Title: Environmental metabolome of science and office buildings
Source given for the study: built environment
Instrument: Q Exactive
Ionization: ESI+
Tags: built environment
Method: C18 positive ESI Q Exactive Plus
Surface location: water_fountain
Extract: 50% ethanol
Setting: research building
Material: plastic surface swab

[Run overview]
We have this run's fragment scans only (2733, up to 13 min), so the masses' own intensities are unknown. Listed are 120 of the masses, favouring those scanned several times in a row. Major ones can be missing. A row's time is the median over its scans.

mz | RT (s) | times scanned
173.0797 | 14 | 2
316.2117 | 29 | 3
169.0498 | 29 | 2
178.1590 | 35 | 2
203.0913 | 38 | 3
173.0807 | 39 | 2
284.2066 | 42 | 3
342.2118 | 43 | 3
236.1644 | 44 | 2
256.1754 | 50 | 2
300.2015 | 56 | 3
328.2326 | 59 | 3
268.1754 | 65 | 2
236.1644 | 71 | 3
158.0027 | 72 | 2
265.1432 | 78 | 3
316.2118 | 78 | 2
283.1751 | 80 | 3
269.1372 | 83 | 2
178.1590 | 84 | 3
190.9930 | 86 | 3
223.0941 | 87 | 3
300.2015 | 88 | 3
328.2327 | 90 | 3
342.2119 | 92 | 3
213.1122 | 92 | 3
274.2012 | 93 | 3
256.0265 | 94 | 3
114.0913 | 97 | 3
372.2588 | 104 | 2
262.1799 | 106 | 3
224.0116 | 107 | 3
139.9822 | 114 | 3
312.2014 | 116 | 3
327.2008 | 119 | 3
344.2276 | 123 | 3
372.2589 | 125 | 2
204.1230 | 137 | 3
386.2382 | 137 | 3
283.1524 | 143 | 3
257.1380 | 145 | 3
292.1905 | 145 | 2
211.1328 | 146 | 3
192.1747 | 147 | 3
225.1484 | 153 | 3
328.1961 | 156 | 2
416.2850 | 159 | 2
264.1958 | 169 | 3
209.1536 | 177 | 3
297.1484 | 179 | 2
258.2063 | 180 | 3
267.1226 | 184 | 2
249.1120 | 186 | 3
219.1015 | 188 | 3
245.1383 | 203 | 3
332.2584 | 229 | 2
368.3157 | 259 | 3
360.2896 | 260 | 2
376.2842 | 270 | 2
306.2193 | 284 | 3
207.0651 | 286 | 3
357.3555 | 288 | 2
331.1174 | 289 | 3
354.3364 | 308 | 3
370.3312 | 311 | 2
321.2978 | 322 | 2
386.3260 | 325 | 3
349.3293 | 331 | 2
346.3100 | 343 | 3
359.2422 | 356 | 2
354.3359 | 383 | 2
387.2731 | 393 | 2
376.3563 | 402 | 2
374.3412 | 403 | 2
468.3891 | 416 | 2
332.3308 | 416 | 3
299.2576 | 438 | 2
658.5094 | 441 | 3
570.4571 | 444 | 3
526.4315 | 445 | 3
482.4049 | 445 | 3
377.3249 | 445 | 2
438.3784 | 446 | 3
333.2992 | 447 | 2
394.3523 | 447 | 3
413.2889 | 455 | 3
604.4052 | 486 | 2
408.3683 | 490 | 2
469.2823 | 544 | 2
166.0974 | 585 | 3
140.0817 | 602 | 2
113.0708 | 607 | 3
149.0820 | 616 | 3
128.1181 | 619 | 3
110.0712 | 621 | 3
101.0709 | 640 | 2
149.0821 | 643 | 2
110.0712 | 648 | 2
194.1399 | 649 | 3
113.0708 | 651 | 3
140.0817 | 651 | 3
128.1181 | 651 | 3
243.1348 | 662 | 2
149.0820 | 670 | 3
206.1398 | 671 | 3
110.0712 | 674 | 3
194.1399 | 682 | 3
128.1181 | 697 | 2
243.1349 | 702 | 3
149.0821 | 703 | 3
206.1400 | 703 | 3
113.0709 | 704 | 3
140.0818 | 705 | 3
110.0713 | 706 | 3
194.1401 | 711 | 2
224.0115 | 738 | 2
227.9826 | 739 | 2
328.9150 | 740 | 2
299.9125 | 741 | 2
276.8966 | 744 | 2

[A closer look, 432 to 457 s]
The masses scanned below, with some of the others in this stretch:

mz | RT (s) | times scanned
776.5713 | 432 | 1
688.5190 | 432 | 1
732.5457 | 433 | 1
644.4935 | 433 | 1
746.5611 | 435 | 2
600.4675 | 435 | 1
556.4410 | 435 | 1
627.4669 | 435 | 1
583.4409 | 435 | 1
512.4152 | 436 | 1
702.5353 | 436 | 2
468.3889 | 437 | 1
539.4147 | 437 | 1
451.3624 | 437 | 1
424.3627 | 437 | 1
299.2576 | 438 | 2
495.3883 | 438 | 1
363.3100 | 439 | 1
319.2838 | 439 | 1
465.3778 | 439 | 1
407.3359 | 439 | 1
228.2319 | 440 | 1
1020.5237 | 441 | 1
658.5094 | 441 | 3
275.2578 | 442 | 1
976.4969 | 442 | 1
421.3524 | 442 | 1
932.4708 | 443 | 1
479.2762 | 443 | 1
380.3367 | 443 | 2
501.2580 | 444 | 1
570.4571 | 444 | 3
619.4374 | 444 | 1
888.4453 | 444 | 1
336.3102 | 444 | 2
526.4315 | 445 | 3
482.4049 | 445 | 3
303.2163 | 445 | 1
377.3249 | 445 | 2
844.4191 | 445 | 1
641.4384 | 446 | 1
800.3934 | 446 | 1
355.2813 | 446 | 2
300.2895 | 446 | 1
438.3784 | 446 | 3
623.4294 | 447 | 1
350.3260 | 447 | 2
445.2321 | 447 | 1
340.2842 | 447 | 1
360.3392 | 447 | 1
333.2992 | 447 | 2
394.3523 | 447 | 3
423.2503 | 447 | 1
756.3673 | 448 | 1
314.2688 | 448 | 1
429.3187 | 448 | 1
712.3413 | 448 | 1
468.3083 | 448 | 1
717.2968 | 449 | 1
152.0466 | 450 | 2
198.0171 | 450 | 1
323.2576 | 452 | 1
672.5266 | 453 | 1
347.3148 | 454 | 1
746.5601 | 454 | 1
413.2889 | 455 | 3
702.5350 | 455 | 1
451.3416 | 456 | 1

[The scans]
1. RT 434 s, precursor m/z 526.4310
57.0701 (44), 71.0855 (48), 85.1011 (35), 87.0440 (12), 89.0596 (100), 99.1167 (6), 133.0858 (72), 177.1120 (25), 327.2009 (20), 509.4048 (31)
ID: Fragments: 509.4048 C27H57O8+, 85.1011 C6H13+, 71.0855 C5H11+, 57.0701 C4H9+. Tentatively CCCCCCCCCCCCCOCCOCCOCCOCCOCCOCCOCCO or a related isomer (C27H56O8, [M+NH4]+). Class: Organooxygen compounds.

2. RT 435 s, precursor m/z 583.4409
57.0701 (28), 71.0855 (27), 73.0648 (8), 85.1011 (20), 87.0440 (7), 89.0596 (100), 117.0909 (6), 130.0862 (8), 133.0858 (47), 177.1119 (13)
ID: [M+H]+ of C30H62O10; probably Polidocanol, CCCCCCCCCCCCOCCOCCOCCOCCOCCOCCOCCOCCOCCO or a near isomer. Class: Organooxygen compounds.

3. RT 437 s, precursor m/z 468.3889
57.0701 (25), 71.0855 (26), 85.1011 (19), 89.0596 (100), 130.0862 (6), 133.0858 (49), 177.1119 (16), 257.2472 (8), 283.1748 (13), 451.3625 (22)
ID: Peaks explained: 451.3625 C24H51O7+, 85.1011 C6H13+, 71.0855 C5H11+, 57.0701 C4H9+. Tentatively Hexaethylene glycol monododecyl ether, CCCCCCCCCCCCOCCOCCOCCOCCOCCOCCO or a related isomer (C24H50O7, [M+NH4]+). Class: Organooxygen compounds.

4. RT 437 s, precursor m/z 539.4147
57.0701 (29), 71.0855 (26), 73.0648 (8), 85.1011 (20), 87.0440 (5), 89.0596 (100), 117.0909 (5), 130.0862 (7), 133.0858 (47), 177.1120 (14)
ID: Fragment formulas: 133.0858 C6H13O3+, 89.0596 C4H9O2+, 57.0701 C4H9+. [M+H]+ of C28H58O9; probably Octaethylene glycol monododecyl ether, CCCCCCCCCCCCOCCOCCOCCOCCOCCOCCOCCOCCO or a near isomer. Class: Organooxygen compounds.

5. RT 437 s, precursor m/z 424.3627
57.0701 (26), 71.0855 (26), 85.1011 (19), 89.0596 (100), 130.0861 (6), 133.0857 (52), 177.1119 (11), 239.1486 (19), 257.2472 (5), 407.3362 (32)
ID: [M+NH4]+ of C22H46O6; probably Laureth-5, CCCCCCCCCCCCOCCOCCOCCOCCOCCO or a near isomer. Class: Organooxygen compounds.

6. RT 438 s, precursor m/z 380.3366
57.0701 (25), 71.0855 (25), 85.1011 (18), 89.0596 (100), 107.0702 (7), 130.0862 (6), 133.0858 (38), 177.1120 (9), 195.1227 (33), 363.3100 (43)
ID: Assigned product ions: 363.3100 C20H43O5+, 195.1227 C8H19O5+, 107.0702 C4H11O3+, 85.1011 C6H13+, 71.0855 C5H11+, 57.0701 C4H9+. [M+NH4]+ of C20H42O5; probably 3,6,9,12-Tetraoxatetracosan-1-ol, CCCCCCCCCCCCOCCOCCOCCOCCO or a near isomer. Class: Organooxygen compounds.

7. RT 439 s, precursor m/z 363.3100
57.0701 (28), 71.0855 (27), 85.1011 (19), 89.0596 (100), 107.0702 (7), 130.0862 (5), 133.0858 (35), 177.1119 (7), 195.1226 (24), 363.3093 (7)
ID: Appears at about the same time as scan 6, and together they fit one molecule, C20H42O5, as [M+NH4]+ there and [M+H]+ here. Assigned product ions: 71.0855 C5H11+, 57.0701 C4H9+. [M+H]+ of 3,6,9,12-Tetraoxatetracosan-1-ol (C20H42O5); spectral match. CCCCCCCCCCCCOCCOCCOCCOCCO Chain, branch and double-bond positions are not determined.

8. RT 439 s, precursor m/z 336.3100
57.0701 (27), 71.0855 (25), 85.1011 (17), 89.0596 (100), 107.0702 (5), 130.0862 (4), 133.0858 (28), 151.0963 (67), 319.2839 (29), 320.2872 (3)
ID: Fragment formulas: 319.2839 C18H39O4+, 151.0963 C6H15O4+, 107.0702 C4H11O3+, 85.1011 C6H13+, 71.0855 C5H11+, 57.0701 C4H9+. Tentatively Triethylene Glycol Monododecyl Ether, CCCCCCCCCCCCOCCOCCOCCO or a related isomer (C18H38O4, [M+NH4]+). Class: Organooxygen compounds.

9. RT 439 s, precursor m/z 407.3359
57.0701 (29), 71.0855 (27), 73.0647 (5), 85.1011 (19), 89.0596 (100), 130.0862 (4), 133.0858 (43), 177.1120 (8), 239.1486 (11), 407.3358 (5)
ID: Appears at about the same time as scan 5, and together they fit one molecule, C22H46O6, as [M+NH4]+ there and [M+H]+ here. Peaks explained: 239.1486 C10H23O6+, 85.1011 C6H13+, 71.0855 C5H11+, 57.0701 C4H9+. Neutral formula C22H46O6 ([M+H]+); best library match Laureth-5, SMILES O(CCCCCCCCCCCC)CCOCCOCCOCCOCCO. Chain isomers are possible. (Organic oxygen compounds > Organooxygen compounds)

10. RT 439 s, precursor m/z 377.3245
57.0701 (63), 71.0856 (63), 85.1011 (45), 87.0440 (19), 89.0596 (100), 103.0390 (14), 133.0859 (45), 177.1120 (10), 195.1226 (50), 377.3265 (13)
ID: Assigned ions: 195.1226 C8H19O5+, 71.0856 C5H11+, 57.0701 C4H9+. Tentatively 2-[2-[2-(2-tridecoxyethoxy)ethoxy]ethoxy]ethanol, CCCCCCCCCCCCCOCCOCCOCCOCCO or a related isomer (C21H44O5, [M+H]+). Class: Organooxygen compounds.

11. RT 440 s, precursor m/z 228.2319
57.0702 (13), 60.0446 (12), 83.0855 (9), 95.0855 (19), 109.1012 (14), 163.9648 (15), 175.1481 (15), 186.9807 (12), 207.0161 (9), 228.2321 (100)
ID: Assigned ions: 109.1012 C8H13+, 95.0855 C7H11+, 83.0855 C6H11+, 60.0446 C2H6NO+, 57.0702 C4H9+. Ion formula probably C14H30NO+.

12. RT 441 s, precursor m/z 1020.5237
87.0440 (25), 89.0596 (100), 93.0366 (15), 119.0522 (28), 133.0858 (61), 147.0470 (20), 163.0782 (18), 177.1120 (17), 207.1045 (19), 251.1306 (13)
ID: Small ions: 133.0858 C6H13O3+, 89.0596 C4H9O2+, 87.0440 C4H7O2+. Possible markers: 133.0858 (polyethylene glycol unit), 89.0596 (polyethylene glycol unit).

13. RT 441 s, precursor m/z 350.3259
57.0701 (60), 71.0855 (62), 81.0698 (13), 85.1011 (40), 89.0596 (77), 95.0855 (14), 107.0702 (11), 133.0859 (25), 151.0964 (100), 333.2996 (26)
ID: Fragments: 151.0964 C6H15O4+, 71.0855 C5H11+. Tentatively 2-[2-(2-tridecoxyethoxy)ethoxy]ethanol, CCCCCCCCCCCCCOCCOCCOCCO or a related isomer (C19H40O4, [M+NH4]+). Class: Organooxygen compounds.

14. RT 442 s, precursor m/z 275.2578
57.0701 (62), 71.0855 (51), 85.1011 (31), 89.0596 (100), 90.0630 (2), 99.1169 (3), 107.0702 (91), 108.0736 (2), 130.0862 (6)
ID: [M+H]+ of C16H34O3; probably 2-(2-dodecoxyethoxy)ethanol, CCCCCCCCCCCCOCCOCCO or a near isomer. Class: Organooxygen compounds.

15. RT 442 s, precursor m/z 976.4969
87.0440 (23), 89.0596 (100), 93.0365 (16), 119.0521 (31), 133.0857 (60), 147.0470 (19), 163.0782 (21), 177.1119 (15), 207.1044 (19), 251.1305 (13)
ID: Small ions: 133.0857 C6H13O3+, 89.0596 C4H9O2+, 87.0440 C4H7O2+. Possible markers: 133.0857 (polyethylene glycol unit), 89.0596 (polyethylene glycol unit).

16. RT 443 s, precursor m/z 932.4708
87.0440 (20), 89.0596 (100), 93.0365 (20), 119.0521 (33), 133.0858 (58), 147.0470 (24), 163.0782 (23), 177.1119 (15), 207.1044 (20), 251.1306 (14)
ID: Small ions: 133.0858 C6H13O3+, 89.0596 C4H9O2+, 87.0440 C4H7O2+. Possible markers: 133.0858 (polyethylene glycol unit), 89.0596 (polyethylene glycol unit).

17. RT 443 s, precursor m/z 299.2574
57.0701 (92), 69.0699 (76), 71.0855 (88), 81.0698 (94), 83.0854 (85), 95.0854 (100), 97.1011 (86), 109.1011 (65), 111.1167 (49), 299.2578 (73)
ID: Assigned product ions: 97.1011 C7H13+, 95.0854 C7H11+, 83.0854 C6H11+, 81.0698 C6H9+, 71.0855 C5H11+, 57.0701 C4H9+. C18H35O3+; most likely C18H34O3 as [M+H]+. No structure assigned. Class: Fatty Acyls.

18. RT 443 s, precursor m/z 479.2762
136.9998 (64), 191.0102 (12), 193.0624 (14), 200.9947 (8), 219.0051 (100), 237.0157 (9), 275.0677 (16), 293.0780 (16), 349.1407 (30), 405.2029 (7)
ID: Candidate ion formulas, none certain: C23H44O8P+, score 0.64. The first would be C23H43O8P as [M+H]+.

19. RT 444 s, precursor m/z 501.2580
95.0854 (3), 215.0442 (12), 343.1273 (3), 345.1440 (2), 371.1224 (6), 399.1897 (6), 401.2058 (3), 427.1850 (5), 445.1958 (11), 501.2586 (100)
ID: Mass differences fit C4H8 to 445.1958. Small ions: 95.0854 C7H11+.

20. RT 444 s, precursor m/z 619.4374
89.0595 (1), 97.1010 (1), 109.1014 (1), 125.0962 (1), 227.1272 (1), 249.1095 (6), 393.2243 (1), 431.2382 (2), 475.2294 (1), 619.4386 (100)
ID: C31H64NaO10+; most likely C31H64O10 as [M+Na]+. No structure assigned. Class: Organooxygen compounds. Another ion of the same compound would help confirm this.

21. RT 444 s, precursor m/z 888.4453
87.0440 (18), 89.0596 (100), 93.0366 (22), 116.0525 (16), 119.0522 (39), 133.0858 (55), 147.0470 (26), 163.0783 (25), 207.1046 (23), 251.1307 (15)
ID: Small ions: 133.0858 C6H13O3+, 89.0596 C4H9O2+, 87.0440 C4H7O2+. Possible markers: 133.0858 (polyethylene glycol unit), 89.0596 (polyethylene glycol unit).

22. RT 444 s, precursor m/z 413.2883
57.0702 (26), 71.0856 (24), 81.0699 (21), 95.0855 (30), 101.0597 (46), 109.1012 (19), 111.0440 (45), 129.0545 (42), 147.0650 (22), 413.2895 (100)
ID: Assigned product ions: 129.0545 C6H9O3+, 111.0440 C6H7O2+, 101.0597 C5H9O2+, 95.0855 C7H11+. Ion formula probably C23H41O6+.

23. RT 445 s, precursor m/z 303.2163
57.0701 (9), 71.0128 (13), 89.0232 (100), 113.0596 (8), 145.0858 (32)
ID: Assigned ions: 145.0858 C7H13O3+, 89.0232 C3H5O3+, 71.0128 C3H3O2+. [M+H]+ of C16H30O5; best candidate, uncertain: dibutyl 2-butoxybutanedioate, CCCCOC(=O)CC(OCCCC)C(=O)OCCCC.
Possible structures for C16H30O5 [M+H]+ (probability):
- dibutyl 2-butoxybutanedioate, CCCCOC(=O)CC(OCCCC)C(=O)OCCCC (0.60)
- bis(2-methylpropyl) 2-(2-methylpropoxy)butanedioate, CC(C)COC(=O)CC(OCC(C)C)C(=O)OCC(C)C (0.09)
- other (0.31)

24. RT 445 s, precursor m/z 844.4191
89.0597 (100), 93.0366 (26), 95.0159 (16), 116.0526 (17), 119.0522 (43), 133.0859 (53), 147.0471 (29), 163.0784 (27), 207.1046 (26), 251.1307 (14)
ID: Small ions: 133.0859 C6H13O3+, 89.0597 C4H9O2+. Possible markers: 133.0859 (polyethylene glycol unit), 89.0597 (polyethylene glycol unit).

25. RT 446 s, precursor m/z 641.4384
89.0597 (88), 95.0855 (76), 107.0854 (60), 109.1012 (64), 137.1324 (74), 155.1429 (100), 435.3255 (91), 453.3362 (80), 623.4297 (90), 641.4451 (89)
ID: Small ions: 155.1429 C10H19O+, 137.1324 C10H17+, 109.1012 C8H13+, 95.0855 C7H11+, 89.0597 C4H9O2+. Possible markers: 89.0597 (polyethylene glycol unit).

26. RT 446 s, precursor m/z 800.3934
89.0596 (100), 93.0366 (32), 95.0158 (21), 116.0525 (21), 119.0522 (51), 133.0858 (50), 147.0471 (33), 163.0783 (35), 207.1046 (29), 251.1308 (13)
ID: Small ions: 133.0858 C6H13O3+, 89.0596 C4H9O2+. Possible markers: 133.0858 (polyethylene glycol unit), 89.0596 (polyethylene glycol unit).

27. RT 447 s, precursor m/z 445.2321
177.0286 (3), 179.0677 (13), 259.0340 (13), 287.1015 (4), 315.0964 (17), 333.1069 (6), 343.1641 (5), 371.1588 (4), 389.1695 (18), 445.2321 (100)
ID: Assigned ions: 389.1695 C16H31NaO7P+, 343.1641 C15H29NaO5P+, 333.1069 C12H23NaO7P+, 315.0964 C12H21NaO6P+, 259.0340 C8H13NaO6P+, 179.0677 C8H12NaO3+. [M+Na]+ of C20H39O7P; best candidate, uncertain: dibutyl 2-dibutoxyphosphorylbutanedioate, CCCCOC(=O)CC(C(=O)OCCCC)P(=O)(OCCCC)OCCCC. Class: Organic phosphonic acids and derivatives.
Possible structures for C20H39O7P [M+Na]+ (probability):
- dibutyl 2-dibutoxyphosphorylbutanedioate, CCCCOC(=O)CC(C(=O)OCCCC)P(=O)(OCCCC)OCCCC (0.54)
- CC(C)COC(=O)CC(C(=O)OCC(C)C)P(=O)(OCC(C)C)OCC(C)C (in silico) (0.06)
- other (0.40)

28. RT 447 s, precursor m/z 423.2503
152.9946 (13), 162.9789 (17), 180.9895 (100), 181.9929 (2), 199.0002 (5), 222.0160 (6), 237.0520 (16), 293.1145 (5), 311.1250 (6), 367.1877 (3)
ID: Comes out with scan 27, and the two masses fit one molecule, C20H39O7P, as [M+Na]+ there and [M+H]+ here. Fragments: 180.9895 C4H6O6P+, 162.9789 C4H4O5P+. Likely dibutyl 2-dibutoxyphosphorylbutanedioate, CCCCOC(=O)CC(C(=O)OCCCC)P(=O)(OCCCC)OCCCC (C20H39O7P, [M+H]+).
Possible structures for C20H39O7P [M+H]+ (probability):
- dibutyl 2-dibutoxyphosphorylbutanedioate, CCCCOC(=O)CC(C(=O)OCCCC)P(=O)(OCCCC)OCCCC (0.75)
- other (0.25)

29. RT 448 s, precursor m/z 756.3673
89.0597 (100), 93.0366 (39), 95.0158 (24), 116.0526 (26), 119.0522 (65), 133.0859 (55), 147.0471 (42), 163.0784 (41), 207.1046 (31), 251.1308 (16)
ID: Small ions: 133.0859 C6H13O3+, 89.0597 C4H9O2+. Possible markers: 133.0859 (polyethylene glycol unit), 89.0597 (polyethylene glycol unit).

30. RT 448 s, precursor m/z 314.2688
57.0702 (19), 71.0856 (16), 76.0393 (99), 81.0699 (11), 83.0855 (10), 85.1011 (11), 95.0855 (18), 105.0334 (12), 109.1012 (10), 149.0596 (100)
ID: Fragment formulas: 76.0393 C2H6NO2+, 57.0702 C4H9+. Ion formula C18H36NO3+; adduct and structure open. Class: Carboxylic acids and derivatives.

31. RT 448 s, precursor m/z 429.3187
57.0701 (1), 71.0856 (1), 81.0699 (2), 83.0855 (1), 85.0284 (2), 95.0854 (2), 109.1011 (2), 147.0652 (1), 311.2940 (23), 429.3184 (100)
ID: Fragment formulas: 311.2940 C20H39O2+, 109.1011 C8H13+, 95.0854 C7H11+, 85.0284 C4H5O2+, 83.0855 C6H11+, 81.0699 C6H9+. Tentatively Laureth-5, CCCCCCCCCCCCOCCOCCOCCOCCOCCO or a related isomer (C22H46O6, [M+Na]+).

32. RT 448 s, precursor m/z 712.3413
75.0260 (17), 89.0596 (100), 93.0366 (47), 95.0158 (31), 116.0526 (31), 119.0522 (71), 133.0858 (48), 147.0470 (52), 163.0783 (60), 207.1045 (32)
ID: Small ions: 133.0858 C6H13O3+, 89.0596 C4H9O2+. Possible markers: 133.0858 (polyethylene glycol unit), 89.0596 (polyethylene glycol unit).

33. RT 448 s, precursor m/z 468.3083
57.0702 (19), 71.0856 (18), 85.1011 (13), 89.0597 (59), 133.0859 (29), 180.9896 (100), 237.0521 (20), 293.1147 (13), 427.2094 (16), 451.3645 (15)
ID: Assigned product ions: 237.0521 C8H14O6P+, 180.9896 C4H6O6P+, 133.0859 C6H13O3+, 89.0597 C4H9O2+, 71.0856 C5H11+, 57.0702 C4H9+. Ion formula probably C22H47NO7P+.

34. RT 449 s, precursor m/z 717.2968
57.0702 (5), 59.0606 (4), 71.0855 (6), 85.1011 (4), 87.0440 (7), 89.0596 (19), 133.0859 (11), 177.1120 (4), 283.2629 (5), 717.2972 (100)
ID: Candidate ion formulas, none certain: C33H49O17+, score 0.87. The first would be C33H48O17 as [M+H]+. Under C33H49O17+: assigned ions: 133.0859 C6H13O3+, 89.0596 C4H9O2+.

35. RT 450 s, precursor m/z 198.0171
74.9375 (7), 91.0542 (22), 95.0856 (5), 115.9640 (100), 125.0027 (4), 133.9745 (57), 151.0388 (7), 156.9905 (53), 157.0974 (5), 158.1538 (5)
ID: No confident match or formula.

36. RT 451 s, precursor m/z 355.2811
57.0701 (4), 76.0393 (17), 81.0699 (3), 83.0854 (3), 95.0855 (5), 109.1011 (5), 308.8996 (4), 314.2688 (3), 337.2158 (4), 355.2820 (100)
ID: Appears at about the same time as scan 13, and the two masses fit one molecule, C19H40O4, as [M+NH4]+ there and [M+Na]+ here. So this ion is probably C19H40NaO4+.

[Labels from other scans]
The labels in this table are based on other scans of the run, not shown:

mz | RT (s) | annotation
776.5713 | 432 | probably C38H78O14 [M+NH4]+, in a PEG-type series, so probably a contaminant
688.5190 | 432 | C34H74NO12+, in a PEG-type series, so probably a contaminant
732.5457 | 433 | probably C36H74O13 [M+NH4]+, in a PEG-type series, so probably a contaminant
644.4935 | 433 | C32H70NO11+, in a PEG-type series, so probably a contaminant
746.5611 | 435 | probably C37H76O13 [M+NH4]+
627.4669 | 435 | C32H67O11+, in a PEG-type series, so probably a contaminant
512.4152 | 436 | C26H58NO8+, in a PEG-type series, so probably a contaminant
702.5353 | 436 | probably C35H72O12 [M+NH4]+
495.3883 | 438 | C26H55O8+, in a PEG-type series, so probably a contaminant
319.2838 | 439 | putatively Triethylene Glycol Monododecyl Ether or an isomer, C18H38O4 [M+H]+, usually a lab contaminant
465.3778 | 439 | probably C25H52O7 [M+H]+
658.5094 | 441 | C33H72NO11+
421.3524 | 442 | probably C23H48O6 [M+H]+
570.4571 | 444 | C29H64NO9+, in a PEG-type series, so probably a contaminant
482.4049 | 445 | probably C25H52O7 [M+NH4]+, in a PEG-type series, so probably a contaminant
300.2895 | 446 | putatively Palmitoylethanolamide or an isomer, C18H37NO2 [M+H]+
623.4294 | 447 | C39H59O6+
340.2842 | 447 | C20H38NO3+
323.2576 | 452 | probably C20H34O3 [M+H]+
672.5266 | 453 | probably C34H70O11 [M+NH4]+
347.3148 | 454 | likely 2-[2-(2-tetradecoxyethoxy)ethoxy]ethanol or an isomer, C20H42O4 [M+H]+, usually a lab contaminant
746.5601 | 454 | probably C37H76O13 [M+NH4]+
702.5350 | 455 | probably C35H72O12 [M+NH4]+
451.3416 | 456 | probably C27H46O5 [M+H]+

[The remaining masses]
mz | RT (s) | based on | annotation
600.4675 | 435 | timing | probably [M+NH4]+ of the molecule that gives 583.4409 (likely Polidocanol or an isomer), usually a lab contaminant
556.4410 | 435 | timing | probably [M+NH4]+ of the molecule that gives 539.4147 (likely Octaethylene glycol monododecyl ether or an isomer), usually a lab contaminant
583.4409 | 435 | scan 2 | likely Polidocanol or an isomer, C30H62O10 [M+H]+, usually a lab contaminant
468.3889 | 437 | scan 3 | tentatively Hexaethylene glycol monododecyl ether or an isomer, C24H50O7 [M+NH4]+, usually a lab contaminant
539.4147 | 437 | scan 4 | likely Octaethylene glycol monododecyl ether or an isomer, C28H58O9 [M+H]+, usually a lab contaminant
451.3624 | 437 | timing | probably [M+H]+ of the molecule that gives 468.3889 (tentatively Hexaethylene glycol monododecyl ether or an isomer), usually a lab contaminant
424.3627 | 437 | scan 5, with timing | probably [M+NH4]+ of the molecule that gives 407.3359 (putatively Laureth-5 or an isomer), usually a lab contaminant
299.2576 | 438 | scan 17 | probably C18H34O3 [M+H]+
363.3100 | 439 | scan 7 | putatively 3,6,9,12-Tetraoxatetracosan-1-ol or an isomer, C20H42O5 [M+H]+, usually a lab contaminant
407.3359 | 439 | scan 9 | putatively Laureth-5 or an isomer, C22H46O6 [M+H]+, usually a lab contaminant
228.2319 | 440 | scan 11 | tentatively C14H30NO+
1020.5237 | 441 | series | likely a PEG-type polymer or detergent, in a series 44.026 Da apart in neutral mass
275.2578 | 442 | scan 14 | likely 2-(2-dodecoxyethoxy)ethanol or an isomer, C16H34O3 [M+H]+, usually a lab contaminant
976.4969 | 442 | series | likely a PEG-type polymer or detergent, in a series 44.026 Da apart in neutral mass
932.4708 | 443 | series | likely a PEG-type polymer or detergent, in a series 44.026 Da apart in neutral mass
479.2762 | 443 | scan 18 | unassigned
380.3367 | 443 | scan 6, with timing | probably [M+NH4]+ of the molecule that gives 363.3100 (putatively 3,6,9,12-Tetraoxatetracosan-1-ol or an isomer), usually a lab contaminant
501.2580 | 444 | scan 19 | unassigned
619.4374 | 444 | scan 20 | probably C31H64O10 [M+Na]+
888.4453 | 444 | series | likely a PEG-type polymer or detergent, in a series 44.026 Da apart in neutral mass
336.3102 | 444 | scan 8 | tentatively Triethylene Glycol Monododecyl Ether or an isomer, C18H38O4 [M+NH4]+, usually a lab contaminant
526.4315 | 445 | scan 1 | tentatively CCCCCCCCCCCCCOCCOCCOCCOCCOCCOCCOCCO or an isomer, C27H56O8 [M+NH4]+, usually a lab contaminant
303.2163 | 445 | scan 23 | tentatively dibutyl 2-butoxybutanedioate, C16H30O5 [M+H]+, usually a lab contaminant
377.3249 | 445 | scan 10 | tentatively 2-[2-[2-(2-tridecoxyethoxy)ethoxy]ethoxy]ethanol or an isomer, C21H44O5 [M+H]+, usually a lab contaminant
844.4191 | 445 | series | likely a PEG-type polymer or detergent, in a series 44.026 Da apart in neutral mass
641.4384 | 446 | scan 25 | unassigned
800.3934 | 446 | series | likely a PEG-type polymer or detergent, in a series 44.026 Da apart in neutral mass
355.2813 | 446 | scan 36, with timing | probably [M+Na]+ of the molecule that gives 350.3260 (tentatively 2-[2-(2-tridecoxyethoxy)ethoxy]ethanol or an isomer), usually a lab contaminant
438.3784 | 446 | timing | probably [M+NH4]+ of the molecule that gives 421.3524 (C23H48O6)
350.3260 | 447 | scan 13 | tentatively 2-[2-(2-tridecoxyethoxy)ethoxy]ethanol or an isomer, C19H40O4 [M+NH4]+, usually a lab contaminant
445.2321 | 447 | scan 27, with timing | probably [M+Na]+ of the molecule that gives 423.2503 (likely dibutyl 2-dibutoxyphosphorylbutanedioate), usually a lab contaminant
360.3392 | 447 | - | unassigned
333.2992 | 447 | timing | probably [M+H]+ of the molecule that gives 350.3260 (tentatively 2-[2-(2-tridecoxyethoxy)ethoxy]ethanol or an isomer), usually a lab contaminant
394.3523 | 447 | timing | probably [M+NH4]+ of the molecule that gives 377.3249 (C21H44O5), usually a lab contaminant
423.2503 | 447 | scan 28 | likely dibutyl 2-dibutoxyphosphorylbutanedioate, C20H39O7P [M+H]+, usually a lab contaminant
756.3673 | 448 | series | likely a PEG-type polymer or detergent, in a series 44.026 Da apart in neutral mass
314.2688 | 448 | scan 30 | C18H36NO3+
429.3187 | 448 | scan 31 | tentatively Laureth-5 or an isomer, C22H46O6 [M+Na]+, usually a lab contaminant
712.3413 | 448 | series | likely a PEG-type polymer or detergent, in a series 44.026 Da apart in neutral mass
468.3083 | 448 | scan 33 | tentatively C22H47NO7P+
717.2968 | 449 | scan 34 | unassigned
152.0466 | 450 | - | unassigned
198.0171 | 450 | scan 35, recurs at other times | unassigned (perhaps background, or a peak's tail)
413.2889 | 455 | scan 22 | tentatively C23H41O6+

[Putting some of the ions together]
- At 435 s, 2 masses probably come from one molecule, likely Polidocanol or an isomer (C30H62O10), usually a lab contaminant: 583.4409 [M+H]+ and 600.4675 [M+NH4]+.
- At 437 s, 2 masses probably come from one molecule, tentatively Hexaethylene glycol monododecyl ether or an isomer (C24H50O7), usually a lab contaminant: 468.3889 [M+NH4]+ and 451.3624 [M+H]+.
- At 437 s, 2 masses probably come from one molecule, likely Octaethylene glycol monododecyl ether or an isomer (C28H58O9), usually a lab contaminant: 539.4147 [M+H]+ and 556.4410 [M+NH4]+.
- At 439 s, 2 masses probably come from one molecule, putatively 3,6,9,12-Tetraoxatetracosan-1-ol or an isomer (C20H42O5), usually a lab contaminant: 363.3100 [M+H]+ and 380.3367 [M+NH4]+.
- At 439 s, 2 masses probably come from one molecule, putatively Laureth-5 or an isomer (C22H46O6), usually a lab contaminant: 407.3359 [M+H]+ and 424.3627 [M+NH4]+.
- At 442 s, 2 masses probably come from one molecule, C23H48O6: 421.3524 [M+H]+ and 438.3784 [M+NH4]+.
- At 445 s, 2 masses probably come from one molecule, tentatively 2-[2-[2-(2-tridecoxyethoxy)ethoxy]ethoxy]ethanol or an isomer (C21H44O5), usually a lab contaminant: 377.3249 [M+H]+ and 394.3523 [M+NH4]+.
- At 447 s, 3 masses probably come from one molecule, tentatively 2-[2-(2-tridecoxyethoxy)ethoxy]ethanol or an isomer (C19H40O4), usually a lab contaminant: 350.3260 [M+NH4]+, 333.2992 [M+H]+ and 355.2813 [M+Na]+.
- At 447 s, 2 masses probably come from one molecule, likely dibutyl 2-dibutoxyphosphorylbutanedioate (C20H39O7P), usually a lab contaminant: 423.2503 [M+H]+ and 445.2321 [M+Na]+.